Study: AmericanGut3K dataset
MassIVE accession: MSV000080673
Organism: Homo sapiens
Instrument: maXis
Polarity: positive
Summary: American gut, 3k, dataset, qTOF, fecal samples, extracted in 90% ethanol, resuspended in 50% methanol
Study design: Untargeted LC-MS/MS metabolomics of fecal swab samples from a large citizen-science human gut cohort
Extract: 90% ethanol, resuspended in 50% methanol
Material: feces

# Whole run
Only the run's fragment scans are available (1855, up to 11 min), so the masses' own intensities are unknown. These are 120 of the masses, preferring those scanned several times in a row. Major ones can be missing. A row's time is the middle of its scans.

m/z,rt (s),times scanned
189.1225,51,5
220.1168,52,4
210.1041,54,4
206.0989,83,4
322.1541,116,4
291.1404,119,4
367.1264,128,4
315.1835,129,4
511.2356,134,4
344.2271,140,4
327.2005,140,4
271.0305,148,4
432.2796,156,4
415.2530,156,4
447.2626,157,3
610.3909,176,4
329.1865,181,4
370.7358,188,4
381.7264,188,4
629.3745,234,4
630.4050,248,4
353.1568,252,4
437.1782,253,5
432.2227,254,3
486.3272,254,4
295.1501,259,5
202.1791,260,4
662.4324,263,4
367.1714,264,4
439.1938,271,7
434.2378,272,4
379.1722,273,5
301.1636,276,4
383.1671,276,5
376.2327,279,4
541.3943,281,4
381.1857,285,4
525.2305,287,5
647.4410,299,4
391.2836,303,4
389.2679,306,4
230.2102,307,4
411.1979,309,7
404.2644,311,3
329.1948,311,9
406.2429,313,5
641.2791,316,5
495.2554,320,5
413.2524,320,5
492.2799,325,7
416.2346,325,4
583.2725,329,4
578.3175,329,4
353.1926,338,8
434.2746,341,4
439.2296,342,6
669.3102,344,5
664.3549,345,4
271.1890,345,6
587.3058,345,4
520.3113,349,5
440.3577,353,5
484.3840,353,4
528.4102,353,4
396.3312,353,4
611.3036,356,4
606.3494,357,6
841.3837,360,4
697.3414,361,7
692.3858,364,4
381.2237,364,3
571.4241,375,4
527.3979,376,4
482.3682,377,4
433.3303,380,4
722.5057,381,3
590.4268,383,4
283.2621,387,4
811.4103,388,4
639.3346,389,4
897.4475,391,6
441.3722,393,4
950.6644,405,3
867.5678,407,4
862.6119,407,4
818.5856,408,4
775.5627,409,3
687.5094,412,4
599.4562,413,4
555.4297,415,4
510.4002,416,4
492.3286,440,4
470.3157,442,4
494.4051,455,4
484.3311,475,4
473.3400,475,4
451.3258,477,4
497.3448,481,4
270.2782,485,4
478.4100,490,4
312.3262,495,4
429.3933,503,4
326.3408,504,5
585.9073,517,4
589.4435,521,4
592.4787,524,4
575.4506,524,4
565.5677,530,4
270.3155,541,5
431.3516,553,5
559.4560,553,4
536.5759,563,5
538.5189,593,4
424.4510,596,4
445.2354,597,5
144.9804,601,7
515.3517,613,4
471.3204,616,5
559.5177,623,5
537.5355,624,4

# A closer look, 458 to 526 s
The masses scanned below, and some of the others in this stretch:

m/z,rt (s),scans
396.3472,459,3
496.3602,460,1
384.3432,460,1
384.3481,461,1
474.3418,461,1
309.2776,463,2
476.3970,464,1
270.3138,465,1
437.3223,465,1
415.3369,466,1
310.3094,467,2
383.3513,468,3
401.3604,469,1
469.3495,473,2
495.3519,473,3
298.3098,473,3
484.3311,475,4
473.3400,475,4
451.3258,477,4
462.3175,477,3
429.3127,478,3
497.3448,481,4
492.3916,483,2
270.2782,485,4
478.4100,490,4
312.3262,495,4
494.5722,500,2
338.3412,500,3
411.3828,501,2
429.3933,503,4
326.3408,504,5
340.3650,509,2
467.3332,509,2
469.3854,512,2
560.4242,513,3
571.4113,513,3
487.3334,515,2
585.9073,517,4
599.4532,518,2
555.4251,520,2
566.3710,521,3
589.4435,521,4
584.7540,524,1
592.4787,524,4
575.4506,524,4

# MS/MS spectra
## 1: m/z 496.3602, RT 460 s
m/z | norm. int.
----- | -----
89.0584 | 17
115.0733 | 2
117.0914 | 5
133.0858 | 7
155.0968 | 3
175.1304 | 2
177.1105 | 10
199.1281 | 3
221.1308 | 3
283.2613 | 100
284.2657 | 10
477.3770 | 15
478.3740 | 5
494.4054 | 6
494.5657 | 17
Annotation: Best ion formula, uncertain: C28H50NO6+. A better scan would help confirm this. (p = 0.73).
Peak formulas, by exact mass:
  117.0914 = C6H13O2+
  283.2613 = C18H35O2+

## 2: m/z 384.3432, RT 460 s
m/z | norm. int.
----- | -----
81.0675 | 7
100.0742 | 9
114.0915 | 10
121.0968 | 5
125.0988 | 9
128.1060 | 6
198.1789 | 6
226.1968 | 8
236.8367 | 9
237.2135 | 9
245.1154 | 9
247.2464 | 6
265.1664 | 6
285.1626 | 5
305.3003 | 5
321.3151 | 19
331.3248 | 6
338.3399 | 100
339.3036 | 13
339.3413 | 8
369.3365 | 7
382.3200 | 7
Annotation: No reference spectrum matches. No formula scored well. Fragments with one fitting formula: 121.0968 C4H13N2O2+, 114.0915 C6H12NO+.

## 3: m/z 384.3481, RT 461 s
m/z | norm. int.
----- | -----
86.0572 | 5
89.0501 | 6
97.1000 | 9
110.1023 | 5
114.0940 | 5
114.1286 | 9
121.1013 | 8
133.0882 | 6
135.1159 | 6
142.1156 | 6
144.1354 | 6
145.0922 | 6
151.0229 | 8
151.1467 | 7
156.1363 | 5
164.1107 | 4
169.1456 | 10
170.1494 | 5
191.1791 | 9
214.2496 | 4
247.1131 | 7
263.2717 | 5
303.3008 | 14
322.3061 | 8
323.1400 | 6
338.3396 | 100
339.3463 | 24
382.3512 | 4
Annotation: Likely formula C23H45NO3 ([M+H]+, ion C23H46NO3+). A better scan would help confirm this. (p = 0.74).
Peak formulas, by exact mass:
  97.1000 = C7H13+
  121.1013 = C9H13+
  135.1159 = C10H15+
  191.1791 = C14H23+
  263.2717 = C19H35+
  338.3396 = C22H44NO+

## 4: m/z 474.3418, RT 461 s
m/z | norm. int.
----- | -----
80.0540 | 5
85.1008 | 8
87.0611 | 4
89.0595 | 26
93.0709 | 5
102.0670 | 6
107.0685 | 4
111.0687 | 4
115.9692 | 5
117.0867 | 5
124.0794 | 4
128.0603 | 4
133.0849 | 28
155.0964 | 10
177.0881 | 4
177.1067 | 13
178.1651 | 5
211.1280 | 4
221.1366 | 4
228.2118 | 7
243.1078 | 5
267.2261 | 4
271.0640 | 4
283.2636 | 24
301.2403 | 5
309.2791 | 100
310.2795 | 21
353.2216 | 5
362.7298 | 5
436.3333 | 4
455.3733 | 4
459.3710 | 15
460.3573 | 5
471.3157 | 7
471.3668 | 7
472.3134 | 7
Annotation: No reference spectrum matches. No formula scored well. Fragments with one fitting formula: 89.0595 C4H9O2+, 85.1008 C6H13+. Often a marker: 89.0595 (polyethylene glycol unit); isomers are possible.

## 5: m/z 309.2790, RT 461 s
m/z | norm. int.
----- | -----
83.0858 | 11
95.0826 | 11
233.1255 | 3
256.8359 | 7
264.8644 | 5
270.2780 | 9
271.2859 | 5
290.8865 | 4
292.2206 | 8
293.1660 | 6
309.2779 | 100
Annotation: Best ion formula, uncertain: C20H37O2+.

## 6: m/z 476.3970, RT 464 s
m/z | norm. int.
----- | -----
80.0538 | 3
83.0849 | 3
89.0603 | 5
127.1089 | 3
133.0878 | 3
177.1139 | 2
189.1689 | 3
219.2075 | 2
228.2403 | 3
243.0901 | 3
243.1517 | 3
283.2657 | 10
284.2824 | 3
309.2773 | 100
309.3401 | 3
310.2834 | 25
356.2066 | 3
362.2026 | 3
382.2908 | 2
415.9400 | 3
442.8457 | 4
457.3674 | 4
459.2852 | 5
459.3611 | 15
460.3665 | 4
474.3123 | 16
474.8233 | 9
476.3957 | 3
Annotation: Best ion formula, uncertain: C26H54NO6+. A better scan would help confirm this. Some main peaks are unassigned, so the spectrum may be mixed.

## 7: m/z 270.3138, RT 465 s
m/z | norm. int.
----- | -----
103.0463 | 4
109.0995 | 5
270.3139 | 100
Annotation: Best ion formula, uncertain: C18H40N+. A better scan would help confirm this.

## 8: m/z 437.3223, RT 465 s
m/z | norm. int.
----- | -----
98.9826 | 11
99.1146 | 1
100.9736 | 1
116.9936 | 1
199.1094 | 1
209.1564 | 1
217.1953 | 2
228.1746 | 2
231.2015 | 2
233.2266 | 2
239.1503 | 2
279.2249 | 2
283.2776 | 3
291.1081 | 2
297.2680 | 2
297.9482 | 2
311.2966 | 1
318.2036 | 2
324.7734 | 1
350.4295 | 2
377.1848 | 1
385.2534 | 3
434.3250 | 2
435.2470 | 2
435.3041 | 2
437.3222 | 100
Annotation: Best ion formula, uncertain: C24H46NaO5+. Another ion of the same compound would help confirm this.

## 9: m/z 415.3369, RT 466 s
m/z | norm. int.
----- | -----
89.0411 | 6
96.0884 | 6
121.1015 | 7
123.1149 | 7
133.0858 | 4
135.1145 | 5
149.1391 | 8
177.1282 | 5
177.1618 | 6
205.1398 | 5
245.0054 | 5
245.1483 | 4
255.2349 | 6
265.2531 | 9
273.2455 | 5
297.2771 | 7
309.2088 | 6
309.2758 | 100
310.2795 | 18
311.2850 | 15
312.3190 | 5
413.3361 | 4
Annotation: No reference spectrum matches. No formula scored well. Fragments with one fitting formula: 149.1391 C5H17N4O+, 121.1015 C9H13+.

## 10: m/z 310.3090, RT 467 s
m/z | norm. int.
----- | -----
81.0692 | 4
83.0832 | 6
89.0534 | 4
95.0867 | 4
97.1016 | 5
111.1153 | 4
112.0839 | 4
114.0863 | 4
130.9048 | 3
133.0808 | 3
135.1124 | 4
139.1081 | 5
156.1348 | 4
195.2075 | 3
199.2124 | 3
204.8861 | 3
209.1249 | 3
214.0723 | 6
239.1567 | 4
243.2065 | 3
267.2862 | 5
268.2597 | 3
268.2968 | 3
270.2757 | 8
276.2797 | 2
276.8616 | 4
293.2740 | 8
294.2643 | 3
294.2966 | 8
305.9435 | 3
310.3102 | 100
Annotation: Composition C20H40NO+; not identified further. A better scan would help confirm this.

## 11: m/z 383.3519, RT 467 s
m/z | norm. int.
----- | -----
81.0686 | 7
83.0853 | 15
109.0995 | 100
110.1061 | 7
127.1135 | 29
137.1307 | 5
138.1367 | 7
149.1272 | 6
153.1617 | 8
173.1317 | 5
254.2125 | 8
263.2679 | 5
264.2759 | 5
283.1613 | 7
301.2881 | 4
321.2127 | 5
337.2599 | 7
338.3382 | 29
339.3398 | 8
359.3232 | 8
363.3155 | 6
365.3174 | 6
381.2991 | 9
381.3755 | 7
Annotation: Composition C24H47O3+; not identified further. A better scan would help confirm this. Some main peaks are unassigned, so the spectrum may be mixed.

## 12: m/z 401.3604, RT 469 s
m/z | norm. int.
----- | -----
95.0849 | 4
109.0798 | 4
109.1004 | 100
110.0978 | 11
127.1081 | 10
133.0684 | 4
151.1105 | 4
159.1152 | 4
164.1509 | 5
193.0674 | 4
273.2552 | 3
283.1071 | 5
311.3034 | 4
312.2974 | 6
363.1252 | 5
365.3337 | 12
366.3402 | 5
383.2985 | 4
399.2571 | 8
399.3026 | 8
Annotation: Best ion formula, uncertain: C24H49O4+. A better scan would help confirm this. (p = 0.88).
Peak formulas, by exact mass:
  109.1004 = C8H13+

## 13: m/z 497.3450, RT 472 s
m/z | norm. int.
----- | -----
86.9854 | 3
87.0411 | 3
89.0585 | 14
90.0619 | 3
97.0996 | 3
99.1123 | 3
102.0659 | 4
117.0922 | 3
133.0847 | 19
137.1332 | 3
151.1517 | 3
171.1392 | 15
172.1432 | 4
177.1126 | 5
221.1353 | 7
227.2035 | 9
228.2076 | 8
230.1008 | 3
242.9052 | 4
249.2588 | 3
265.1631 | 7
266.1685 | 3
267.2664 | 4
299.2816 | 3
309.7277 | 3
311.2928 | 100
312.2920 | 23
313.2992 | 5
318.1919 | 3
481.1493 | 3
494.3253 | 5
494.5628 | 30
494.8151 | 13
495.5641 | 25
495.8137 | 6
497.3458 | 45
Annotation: Best ion formula, uncertain: C28H49O7+. A better scan would help confirm this. (p = 0.74).
Peak formulas, by exact mass:
  265.1631 = C12H25O6+
  311.2928 = C20H39O2+
  497.3458 = precursor

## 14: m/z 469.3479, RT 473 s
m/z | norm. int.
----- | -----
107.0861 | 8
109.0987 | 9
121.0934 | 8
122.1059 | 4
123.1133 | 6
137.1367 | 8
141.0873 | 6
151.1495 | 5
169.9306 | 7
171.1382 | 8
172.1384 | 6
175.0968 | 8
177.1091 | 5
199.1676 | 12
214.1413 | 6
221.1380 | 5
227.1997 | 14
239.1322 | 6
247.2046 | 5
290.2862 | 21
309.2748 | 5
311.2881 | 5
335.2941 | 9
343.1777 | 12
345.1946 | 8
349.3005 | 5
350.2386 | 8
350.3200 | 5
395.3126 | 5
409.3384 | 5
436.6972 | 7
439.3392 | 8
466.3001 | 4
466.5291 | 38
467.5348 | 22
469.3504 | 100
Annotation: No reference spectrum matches. No formula scored well. Fragments with one fitting formula: 171.1382 C10H19O2+, 107.0861 C8H11+.

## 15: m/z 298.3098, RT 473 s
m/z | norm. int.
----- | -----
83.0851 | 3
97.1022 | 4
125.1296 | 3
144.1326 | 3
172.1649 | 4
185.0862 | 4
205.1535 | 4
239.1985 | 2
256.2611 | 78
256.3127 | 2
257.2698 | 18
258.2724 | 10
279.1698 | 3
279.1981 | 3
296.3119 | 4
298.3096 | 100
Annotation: Composition C19H40NO+; not identified further. A better scan would help confirm this.

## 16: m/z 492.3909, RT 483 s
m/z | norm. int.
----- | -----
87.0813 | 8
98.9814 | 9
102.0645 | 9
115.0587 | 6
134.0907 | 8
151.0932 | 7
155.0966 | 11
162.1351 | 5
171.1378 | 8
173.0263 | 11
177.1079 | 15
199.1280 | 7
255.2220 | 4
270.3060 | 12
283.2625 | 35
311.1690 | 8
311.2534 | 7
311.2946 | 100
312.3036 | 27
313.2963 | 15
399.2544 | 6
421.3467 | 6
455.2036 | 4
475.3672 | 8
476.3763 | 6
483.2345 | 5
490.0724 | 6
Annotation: Likely 2-[2-[2-(2-octadecanoyloxyethoxy)ethoxy]ethoxy]acetic acid, CCCCCCCCCCCCCCCCCC(=O)OCCOCCOCCOCC(=O)O or a close isomer (C26H50O7, [M+NH4]+). A better scan would help confirm this. (p = 0.72).
Peak formulas, by exact mass:
  87.0813 = C5H11O+
  171.1378 = C10H19O2+
  283.2625 = C18H35O2+
  311.2946 = C20H39O2+

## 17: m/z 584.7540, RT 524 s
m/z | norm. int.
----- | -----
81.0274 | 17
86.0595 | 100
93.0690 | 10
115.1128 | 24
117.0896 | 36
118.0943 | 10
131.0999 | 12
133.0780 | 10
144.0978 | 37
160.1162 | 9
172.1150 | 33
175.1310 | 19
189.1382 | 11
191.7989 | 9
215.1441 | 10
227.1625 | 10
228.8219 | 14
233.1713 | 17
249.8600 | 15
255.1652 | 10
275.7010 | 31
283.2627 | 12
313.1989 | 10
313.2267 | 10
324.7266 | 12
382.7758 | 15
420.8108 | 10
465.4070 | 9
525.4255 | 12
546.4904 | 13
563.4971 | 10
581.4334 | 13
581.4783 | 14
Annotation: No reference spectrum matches. No formula scored well. Fragments with one fitting formula: 93.0690 C7H9+, 86.0595 C4H8NO+.

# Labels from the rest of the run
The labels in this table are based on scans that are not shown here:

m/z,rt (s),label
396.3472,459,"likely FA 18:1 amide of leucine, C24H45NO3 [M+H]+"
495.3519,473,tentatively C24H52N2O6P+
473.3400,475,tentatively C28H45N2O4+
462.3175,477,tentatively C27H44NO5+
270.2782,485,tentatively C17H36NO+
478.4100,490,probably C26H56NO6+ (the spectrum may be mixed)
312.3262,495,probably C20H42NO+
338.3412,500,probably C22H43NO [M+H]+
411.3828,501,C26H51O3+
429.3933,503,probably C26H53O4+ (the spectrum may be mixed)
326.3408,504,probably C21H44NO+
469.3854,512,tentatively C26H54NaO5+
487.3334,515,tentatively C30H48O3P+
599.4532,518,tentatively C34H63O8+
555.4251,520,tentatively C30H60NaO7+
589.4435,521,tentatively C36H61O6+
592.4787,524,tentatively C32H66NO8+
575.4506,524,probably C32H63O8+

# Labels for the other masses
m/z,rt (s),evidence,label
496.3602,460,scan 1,tentatively C28H50NO6+
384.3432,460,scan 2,unknown
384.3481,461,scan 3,probably C23H45NO3 [M+H]+
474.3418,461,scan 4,unknown
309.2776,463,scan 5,tentatively C20H37O2+
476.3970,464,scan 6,tentatively C26H54NO6+ (the spectrum may be mixed)
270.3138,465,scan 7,tentatively C18H40N+
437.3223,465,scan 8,tentatively C24H46NaO5+
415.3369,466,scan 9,unknown
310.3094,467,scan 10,probably C20H40NO+
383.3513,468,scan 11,probably C24H47O3+ (the spectrum may be mixed)
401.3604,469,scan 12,tentatively C24H49O4+
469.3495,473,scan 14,unknown
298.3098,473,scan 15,probably C19H40NO+
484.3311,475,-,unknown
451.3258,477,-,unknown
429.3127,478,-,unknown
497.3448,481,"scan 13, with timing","tentatively C28H49O7+, though it may just be [M+Na]+ of the molecule that gives 492.3916 (C26H50O7), usually a lab contaminant"
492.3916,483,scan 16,"likely 2-[2-[2-(2-octadecanoyloxyethoxy)ethoxy]ethoxy]acetic acid or an isomer, C26H50O7 [M+NH4]+, usually a lab contaminant"
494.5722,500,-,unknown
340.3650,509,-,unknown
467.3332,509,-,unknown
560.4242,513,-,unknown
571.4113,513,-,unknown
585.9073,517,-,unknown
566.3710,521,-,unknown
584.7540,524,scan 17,unknown